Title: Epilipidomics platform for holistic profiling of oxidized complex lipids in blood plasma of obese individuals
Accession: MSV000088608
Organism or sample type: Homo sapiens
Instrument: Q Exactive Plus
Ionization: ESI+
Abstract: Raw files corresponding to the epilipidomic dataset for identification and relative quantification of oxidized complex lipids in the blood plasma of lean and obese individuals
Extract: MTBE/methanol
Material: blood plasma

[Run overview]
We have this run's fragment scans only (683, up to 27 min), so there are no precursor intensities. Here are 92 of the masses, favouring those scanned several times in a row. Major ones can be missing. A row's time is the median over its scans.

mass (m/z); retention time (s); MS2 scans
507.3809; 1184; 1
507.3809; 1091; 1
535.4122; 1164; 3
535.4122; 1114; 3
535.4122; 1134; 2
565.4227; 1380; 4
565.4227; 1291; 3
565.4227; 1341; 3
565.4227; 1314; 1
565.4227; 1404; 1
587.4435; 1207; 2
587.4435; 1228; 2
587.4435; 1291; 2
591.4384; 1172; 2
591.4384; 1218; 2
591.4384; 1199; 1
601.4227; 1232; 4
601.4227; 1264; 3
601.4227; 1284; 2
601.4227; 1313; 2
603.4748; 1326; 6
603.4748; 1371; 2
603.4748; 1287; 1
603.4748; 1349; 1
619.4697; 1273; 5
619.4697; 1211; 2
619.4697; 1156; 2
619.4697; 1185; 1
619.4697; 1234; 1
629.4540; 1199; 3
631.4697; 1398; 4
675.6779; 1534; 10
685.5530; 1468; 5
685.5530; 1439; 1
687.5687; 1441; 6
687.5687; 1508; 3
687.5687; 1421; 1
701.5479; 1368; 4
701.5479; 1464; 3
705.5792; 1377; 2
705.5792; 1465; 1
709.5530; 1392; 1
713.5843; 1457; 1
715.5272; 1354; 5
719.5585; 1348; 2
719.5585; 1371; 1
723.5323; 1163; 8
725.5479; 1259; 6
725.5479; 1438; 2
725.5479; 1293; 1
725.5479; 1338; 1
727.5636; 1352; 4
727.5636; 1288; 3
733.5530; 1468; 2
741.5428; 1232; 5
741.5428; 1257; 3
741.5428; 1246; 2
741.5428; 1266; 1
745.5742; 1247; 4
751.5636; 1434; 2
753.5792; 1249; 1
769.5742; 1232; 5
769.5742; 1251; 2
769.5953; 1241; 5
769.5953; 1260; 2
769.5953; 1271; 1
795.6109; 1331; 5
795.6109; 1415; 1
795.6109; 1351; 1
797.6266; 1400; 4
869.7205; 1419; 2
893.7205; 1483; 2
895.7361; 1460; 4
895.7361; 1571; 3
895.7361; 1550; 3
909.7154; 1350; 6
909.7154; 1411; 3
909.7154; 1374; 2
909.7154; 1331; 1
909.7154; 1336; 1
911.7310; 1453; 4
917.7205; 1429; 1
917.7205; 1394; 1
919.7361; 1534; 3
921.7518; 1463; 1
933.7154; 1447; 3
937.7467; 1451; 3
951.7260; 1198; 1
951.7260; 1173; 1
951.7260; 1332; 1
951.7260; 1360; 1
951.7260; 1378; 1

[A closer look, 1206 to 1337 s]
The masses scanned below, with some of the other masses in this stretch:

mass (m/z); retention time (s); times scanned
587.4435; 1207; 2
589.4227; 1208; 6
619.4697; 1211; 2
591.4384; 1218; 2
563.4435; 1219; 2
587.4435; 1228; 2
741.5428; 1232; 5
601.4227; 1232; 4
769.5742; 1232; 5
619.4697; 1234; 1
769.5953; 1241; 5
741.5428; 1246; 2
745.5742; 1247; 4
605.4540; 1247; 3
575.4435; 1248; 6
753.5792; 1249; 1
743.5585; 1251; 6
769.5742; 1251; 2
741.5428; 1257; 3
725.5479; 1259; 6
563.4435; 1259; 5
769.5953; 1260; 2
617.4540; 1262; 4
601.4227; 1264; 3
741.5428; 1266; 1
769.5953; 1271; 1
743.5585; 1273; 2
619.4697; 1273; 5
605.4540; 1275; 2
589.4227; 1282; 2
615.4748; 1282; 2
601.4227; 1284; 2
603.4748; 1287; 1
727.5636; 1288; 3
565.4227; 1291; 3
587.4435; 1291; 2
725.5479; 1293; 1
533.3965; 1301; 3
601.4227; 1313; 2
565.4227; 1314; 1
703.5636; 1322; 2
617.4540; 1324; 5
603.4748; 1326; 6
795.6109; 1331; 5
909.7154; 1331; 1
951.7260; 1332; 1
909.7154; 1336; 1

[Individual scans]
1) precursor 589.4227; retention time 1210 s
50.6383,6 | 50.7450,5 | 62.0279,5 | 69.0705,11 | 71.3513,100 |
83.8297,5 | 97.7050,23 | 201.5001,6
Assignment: Ion formula probably C32H62O7P+. A better scan would help confirm this. Some main peaks are unassigned, so the spectrum may be mixed.

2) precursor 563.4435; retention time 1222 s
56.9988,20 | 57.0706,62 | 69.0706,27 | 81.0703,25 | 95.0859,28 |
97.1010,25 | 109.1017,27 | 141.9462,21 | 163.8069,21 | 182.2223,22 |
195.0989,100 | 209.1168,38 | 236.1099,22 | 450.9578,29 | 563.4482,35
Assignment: By mass alone: 109.1017 C8H13+, 95.0859 C7H11+, 81.0703 C6H9+, 69.0706 C5H9+. Formula: undetermined. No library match.

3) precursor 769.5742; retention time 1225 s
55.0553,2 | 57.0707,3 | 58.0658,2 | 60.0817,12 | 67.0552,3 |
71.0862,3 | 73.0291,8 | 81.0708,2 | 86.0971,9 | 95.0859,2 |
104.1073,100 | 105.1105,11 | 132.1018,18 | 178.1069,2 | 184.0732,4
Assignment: By mass alone: 104.1073 C5H14NO+, 86.0971 C5H12N+, 73.0291 C3H5O2+. Often a marker: 104.1073 (choline); isomers are possible. Formula: undetermined. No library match.

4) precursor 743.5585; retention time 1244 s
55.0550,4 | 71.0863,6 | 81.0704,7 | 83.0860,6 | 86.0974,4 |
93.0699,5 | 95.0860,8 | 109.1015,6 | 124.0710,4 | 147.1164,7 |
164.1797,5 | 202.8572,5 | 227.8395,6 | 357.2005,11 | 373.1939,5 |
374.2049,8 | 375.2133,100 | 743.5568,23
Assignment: By mass alone: 109.1015 C8H13+, 95.0860 C7H11+, 83.0860 C6H11+, 81.0704 C6H9+, 71.0863 C5H11+. Formula: undetermined. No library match.

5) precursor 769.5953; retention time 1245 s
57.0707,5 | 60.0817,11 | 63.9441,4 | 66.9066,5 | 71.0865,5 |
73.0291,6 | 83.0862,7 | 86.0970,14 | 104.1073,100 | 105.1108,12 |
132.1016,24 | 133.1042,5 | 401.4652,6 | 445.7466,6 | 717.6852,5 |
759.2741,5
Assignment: By mass alone: 104.1073 C5H14NO+, 86.0970 C5H12N+, 83.0862 C6H11+, 73.0291 C3H5O2+. Often a marker: 104.1073 (choline); isomers are possible. Formula: undetermined. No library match.

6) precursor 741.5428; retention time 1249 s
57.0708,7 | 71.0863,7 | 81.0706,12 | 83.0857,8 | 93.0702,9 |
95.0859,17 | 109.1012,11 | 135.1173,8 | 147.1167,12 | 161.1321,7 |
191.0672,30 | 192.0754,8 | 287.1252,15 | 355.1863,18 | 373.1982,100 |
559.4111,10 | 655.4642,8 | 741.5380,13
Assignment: By mass alone: 135.1173 C10H15+, 109.1012 C8H13+, 95.0859 C7H11+, 93.0702 C7H9+, 83.0857 C6H11+, 81.0706 C6H9+. Formula: undetermined. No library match.

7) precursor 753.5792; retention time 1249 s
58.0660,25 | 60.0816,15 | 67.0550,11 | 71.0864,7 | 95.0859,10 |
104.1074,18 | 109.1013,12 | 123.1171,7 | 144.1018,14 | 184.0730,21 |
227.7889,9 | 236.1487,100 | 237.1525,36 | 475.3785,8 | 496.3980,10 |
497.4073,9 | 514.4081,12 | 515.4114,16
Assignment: By mass alone: 123.1171 C9H15+, 109.1013 C8H13+, 104.1074 C5H14NO+, 95.0859 C7H11+. Often a marker: 104.1074 (choline); isomers are possible. Formula: undetermined. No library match.

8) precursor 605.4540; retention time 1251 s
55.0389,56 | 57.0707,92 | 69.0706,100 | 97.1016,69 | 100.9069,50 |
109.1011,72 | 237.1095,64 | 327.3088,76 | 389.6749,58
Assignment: A weak lead: PA O-30:1, C33H65O7P, [M+H]+.
Assigned peaks:
57.0707 C4H9+
69.0706 C5H9+
97.1016 C7H13+
109.1011 C8H13+

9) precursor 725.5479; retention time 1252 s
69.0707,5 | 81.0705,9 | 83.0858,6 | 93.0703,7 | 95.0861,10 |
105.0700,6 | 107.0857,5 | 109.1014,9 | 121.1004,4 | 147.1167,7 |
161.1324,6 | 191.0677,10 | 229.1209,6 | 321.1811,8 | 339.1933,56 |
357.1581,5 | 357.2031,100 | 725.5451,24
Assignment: By mass alone: 109.1014 C8H13+, 107.0857 C8H11+, 105.0700 C8H9+, 95.0861 C7H11+, 93.0703 C7H9+, 83.0858 C6H11+, 81.0705 C6H9+. Formula: undetermined. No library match.

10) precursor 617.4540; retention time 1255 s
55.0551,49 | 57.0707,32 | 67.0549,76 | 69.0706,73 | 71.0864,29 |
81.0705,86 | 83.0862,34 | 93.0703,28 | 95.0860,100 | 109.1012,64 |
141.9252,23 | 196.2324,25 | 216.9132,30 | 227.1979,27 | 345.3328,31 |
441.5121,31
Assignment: Ranked ion formulas (unconfirmed): C34H66O7P+ 0.58. If right, neutral C34H65O7P, [M+H]+. Under C34H66O7P+: fragment formulas: 109.1012 C8H13+, 95.0860 C7H11+, 93.0703 C7H9+, 83.0862 C6H11+, 81.0705 C6H9+, 71.0864 C5H11+, 69.0706 C5H9+, 67.0549 C5H7+, 57.0707 C4H9+, 55.0551 C4H7+. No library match.

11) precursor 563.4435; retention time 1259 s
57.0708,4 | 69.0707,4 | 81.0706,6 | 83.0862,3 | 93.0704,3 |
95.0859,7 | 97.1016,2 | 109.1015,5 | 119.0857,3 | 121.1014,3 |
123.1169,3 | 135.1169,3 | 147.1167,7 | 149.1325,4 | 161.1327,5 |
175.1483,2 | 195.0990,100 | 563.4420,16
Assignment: Ion formula probably C36H60NaO3+. Likely class: Steroids and steroid derivatives.
Assigned peaks:
57.0708 C4H9+
69.0707 C5H9+
81.0706 C6H9+
95.0859 C7H11+
109.1015 C8H13+
147.1167 C11H15+
161.1327 C12H17+
195.0990 C9H16NaO3+
563.4420 C36H60NaO3+ precursor
Structure candidates for C36H60O3 [M+Na]+, most likely first:
CC(C)CCCC(C)C1CCC2C3CC=C4CC(OC(=O)CCCCCCCC=O)CCC4(C)C3CCC12C: 34%
CC(=O)CCCCCCC(=O)OC1CCC2(C)C(=CCC3C2CCC2(C)C(C(C)CCCC(C)C)CCC32)C1: 7%
something else: 59%

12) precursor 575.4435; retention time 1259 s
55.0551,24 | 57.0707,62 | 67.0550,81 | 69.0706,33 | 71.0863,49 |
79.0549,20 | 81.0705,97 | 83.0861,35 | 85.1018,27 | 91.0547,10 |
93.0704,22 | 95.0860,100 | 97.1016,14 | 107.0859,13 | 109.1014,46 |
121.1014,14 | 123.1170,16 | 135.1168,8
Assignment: By mass alone: 123.1170 C9H15+, 121.1014 C9H13+, 109.1014 C8H13+, 107.0859 C8H11+, 97.1016 C7H13+, 95.0860 C7H11+, 93.0704 C7H9+, 91.0547 C7H7+, 85.1018 C6H13+, 83.0861 C6H11+, 81.0705 C6H9+, 79.0549 C6H7+, 71.0863 C5H11+, 69.0706 C5H9+. Formula: undetermined. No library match.

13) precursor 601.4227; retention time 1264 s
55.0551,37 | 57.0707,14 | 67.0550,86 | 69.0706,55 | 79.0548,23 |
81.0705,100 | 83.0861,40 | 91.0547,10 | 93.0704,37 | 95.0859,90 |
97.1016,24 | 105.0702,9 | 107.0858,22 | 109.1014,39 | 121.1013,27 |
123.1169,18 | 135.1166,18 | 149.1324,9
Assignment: By mass alone: 123.1169 C9H15+, 121.1013 C9H13+, 109.1014 C8H13+, 107.0858 C8H11+, 105.0702 C8H9+, 97.1016 C7H13+, 95.0859 C7H11+, 93.0704 C7H9+, 91.0547 C7H7+, 83.0861 C6H11+, 81.0705 C6H9+, 79.0548 C6H7+, 69.0706 C5H9+, 67.0550 C5H7+. Ranked ion formulas (unconfirmed): C33H62O7P+ 0.45. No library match.

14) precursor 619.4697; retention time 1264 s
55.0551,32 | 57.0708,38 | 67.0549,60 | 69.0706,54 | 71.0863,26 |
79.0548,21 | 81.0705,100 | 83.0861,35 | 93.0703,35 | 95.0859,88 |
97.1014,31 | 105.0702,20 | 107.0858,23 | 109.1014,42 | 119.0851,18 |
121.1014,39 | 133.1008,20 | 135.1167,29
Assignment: Ion formula probably C41H63O4+.
Assigned peaks:
55.0551 C4H7+
57.0708 C4H9+
67.0549 C5H7+
69.0706 C5H9+
71.0863 C5H11+
79.0548 C6H7+
81.0705 C6H9+
83.0861 C6H11+
93.0703 C7H9+
95.0859 C7H11+
97.1014 C7H13+
105.0702 C8H9+
107.0858 C8H11+
109.1014 C8H13+
119.0851 C9H11+
121.1014 C9H13+
133.1008 C10H13+
135.1167 C10H15+

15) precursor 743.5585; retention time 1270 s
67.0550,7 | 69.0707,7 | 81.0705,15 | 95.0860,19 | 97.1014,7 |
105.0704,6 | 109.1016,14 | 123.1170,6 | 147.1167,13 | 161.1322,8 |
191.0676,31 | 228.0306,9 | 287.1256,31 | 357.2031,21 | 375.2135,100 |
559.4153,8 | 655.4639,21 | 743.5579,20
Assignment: Ion formula probably C47H76NaO5+.

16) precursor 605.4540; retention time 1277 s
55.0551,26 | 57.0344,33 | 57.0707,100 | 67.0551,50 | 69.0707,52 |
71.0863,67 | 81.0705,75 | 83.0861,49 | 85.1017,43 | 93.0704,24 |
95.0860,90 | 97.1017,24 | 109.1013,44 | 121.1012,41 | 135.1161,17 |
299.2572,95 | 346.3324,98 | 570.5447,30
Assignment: By mass alone: 121.1012 C9H13+, 109.1013 C8H13+, 97.1017 C7H13+, 95.0860 C7H11+, 93.0704 C7H9+, 85.1017 C6H13+, 83.0861 C6H11+, 81.0705 C6H9+, 71.0863 C5H11+. Formula: undetermined. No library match.

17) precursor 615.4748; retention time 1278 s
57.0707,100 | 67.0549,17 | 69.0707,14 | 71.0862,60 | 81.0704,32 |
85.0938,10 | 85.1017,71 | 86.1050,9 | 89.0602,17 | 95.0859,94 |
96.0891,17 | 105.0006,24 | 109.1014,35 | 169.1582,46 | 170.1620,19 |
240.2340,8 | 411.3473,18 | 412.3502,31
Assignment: By mass alone: 109.1014 C8H13+, 95.0859 C7H11+, 89.0602 C4H9O2+, 85.1017 C6H13+, 81.0704 C6H9+, 71.0862 C5H11+, 67.0549 C5H7+. Often a marker: 89.0602 (polyethylene glycol unit); isomers are possible. Formula: undetermined. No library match.

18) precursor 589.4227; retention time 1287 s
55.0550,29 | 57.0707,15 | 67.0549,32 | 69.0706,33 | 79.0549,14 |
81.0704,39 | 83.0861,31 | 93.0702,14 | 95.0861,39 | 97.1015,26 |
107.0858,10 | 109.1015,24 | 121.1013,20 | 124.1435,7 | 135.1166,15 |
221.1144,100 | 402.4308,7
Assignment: By mass alone: 121.1013 C9H13+, 109.1015 C8H13+, 107.0858 C8H11+, 97.1015 C7H13+, 95.0861 C7H11+, 93.0702 C7H9+, 83.0861 C6H11+, 81.0704 C6H9+, 79.0549 C6H7+, 69.0706 C5H9+, 67.0549 C5H7+. Formula: undetermined. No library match.

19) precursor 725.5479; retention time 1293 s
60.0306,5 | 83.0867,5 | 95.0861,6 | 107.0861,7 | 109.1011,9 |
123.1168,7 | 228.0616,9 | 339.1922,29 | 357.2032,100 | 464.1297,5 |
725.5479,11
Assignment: By mass alone: 107.0861 C8H11+, 95.0861 C7H11+. Formula: undetermined. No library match.

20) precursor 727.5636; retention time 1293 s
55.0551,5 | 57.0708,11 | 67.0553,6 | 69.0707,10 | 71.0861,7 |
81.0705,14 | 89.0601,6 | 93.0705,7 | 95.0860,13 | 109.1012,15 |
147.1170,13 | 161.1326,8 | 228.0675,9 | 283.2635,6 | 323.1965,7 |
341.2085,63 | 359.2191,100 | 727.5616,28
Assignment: Ion formula probably C47H76NaO4+.

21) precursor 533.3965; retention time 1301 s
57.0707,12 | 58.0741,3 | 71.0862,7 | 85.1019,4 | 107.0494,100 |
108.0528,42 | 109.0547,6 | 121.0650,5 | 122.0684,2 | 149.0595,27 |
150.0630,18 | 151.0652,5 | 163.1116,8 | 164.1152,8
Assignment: By mass alone: 107.0494 C7H7O+, 71.0862 C5H11+. Formula: undetermined. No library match.

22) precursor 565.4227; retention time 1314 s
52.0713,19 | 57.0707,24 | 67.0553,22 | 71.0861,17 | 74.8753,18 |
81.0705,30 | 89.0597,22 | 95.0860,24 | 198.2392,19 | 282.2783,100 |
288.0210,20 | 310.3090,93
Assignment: By mass alone: 95.0860 C7H11+, 89.0597 C4H9O2+, 81.0705 C6H9+, 71.0861 C5H11+. Often a marker: 89.0597 (polyethylene glycol unit); isomers are possible. Formula: undetermined. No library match.

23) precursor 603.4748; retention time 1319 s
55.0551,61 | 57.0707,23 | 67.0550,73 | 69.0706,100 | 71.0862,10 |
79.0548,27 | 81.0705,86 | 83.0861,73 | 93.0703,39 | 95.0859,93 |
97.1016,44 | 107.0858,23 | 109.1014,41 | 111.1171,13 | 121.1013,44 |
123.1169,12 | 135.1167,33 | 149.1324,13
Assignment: Ranked ion formulas (unconfirmed): C34H68O6P+ 0.53. If right, neutral C34H67O6P, [M+H]+. Under C34H68O6P+: peaks explained: 149.1324 C11H17+, 135.1167 C10H15+, 123.1169 C9H15+, 121.1013 C9H13+, 111.1171 C8H15+, 109.1014 C8H13+, 107.0858 C8H11+, 97.1016 C7H13+, 95.0859 C7H11+, 93.0703 C7H9+, 83.0861 C6H11+, 81.0705 C6H9+, 79.0548 C6H7+, 71.0862 C5H11+, 69.0706 C5H9+, 67.0550 C5H7+, 57.0707 C4H9+, 55.0551 C4H7+. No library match.

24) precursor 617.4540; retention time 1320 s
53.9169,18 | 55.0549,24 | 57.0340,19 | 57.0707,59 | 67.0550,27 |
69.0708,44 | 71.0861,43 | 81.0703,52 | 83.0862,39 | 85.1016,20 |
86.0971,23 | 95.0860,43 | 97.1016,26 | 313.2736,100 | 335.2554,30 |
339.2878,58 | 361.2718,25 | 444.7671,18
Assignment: By mass alone: 97.1016 C7H13+, 95.0860 C7H11+, 86.0971 C5H12N+, 85.1016 C6H13+, 83.0862 C6H11+, 81.0703 C6H9+, 71.0861 C5H11+, 57.0340 C3H5O+, 55.0549 C4H7+. Often a marker: 86.0971 (leucine or isoleucine immonium); isomers are possible. Formula: undetermined. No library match.

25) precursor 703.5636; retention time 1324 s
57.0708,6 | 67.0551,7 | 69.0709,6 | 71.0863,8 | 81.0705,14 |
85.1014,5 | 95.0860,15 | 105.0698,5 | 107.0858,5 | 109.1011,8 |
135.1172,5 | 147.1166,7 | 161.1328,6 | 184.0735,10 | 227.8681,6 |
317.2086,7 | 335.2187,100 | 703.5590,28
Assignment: Ion formula probably C45H76NaO4+.

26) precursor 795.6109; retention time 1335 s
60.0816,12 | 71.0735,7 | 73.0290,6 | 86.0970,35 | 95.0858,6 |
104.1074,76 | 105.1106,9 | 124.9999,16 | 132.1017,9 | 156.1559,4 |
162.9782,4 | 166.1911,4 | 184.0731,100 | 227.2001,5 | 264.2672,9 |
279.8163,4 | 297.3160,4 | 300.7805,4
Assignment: By mass alone: 104.1074 C5H14NO+, 95.0858 C7H11+, 86.0970 C5H12N+, 73.0290 C3H5O2+. Often a marker: 104.1074 (choline); isomers are possible. Formula: undetermined. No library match.

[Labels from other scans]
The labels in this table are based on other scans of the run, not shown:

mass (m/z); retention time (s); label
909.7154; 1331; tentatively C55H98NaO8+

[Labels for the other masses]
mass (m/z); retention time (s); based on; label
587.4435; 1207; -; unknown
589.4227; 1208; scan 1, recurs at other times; tentatively C32H62O7P+ (the spectrum may be mixed) (perhaps background, or a peak's tail)
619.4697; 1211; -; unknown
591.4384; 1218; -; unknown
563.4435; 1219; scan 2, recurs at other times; unknown (perhaps background, or a peak's tail)
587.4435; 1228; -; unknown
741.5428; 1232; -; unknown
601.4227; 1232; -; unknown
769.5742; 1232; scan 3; unknown
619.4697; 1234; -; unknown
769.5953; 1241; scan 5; unknown
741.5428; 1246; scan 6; unknown
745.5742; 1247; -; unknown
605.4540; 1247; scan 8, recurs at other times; tentatively PA O-30:1, C33H65O7P [M+H]+ (perhaps background, or a peak's tail)
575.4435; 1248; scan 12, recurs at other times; unknown (perhaps background, or a peak's tail)
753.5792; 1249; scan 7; unknown
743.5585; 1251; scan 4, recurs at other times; unknown (perhaps background, or a peak's tail)
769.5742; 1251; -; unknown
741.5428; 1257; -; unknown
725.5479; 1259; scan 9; unknown
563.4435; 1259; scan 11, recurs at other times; tentatively C36H60NaO3+ (perhaps background, or a peak's tail)
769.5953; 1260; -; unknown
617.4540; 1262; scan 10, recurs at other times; unknown (perhaps background, or a peak's tail)
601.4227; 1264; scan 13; unknown
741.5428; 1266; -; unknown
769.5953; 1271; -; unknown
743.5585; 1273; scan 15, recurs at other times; tentatively C47H76NaO5+ (perhaps background, or a peak's tail)
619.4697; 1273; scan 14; tentatively C41H63O4+
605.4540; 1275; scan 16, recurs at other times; unknown (perhaps background, or a peak's tail)
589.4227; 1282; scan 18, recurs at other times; unknown (perhaps background, or a peak's tail)
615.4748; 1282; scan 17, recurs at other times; unknown (perhaps background, or a peak's tail)
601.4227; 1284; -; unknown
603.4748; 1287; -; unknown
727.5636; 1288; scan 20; tentatively C47H76NaO4+
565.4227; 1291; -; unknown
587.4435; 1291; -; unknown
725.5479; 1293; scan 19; unknown
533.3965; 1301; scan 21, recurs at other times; unknown (perhaps background, or a peak's tail)
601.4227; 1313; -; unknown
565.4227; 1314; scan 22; unknown
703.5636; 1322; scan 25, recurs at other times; tentatively C45H76NaO4+ (perhaps background, or a peak's tail)
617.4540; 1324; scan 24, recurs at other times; unknown (perhaps background, or a peak's tail)
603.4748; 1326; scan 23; unknown
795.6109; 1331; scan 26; unknown
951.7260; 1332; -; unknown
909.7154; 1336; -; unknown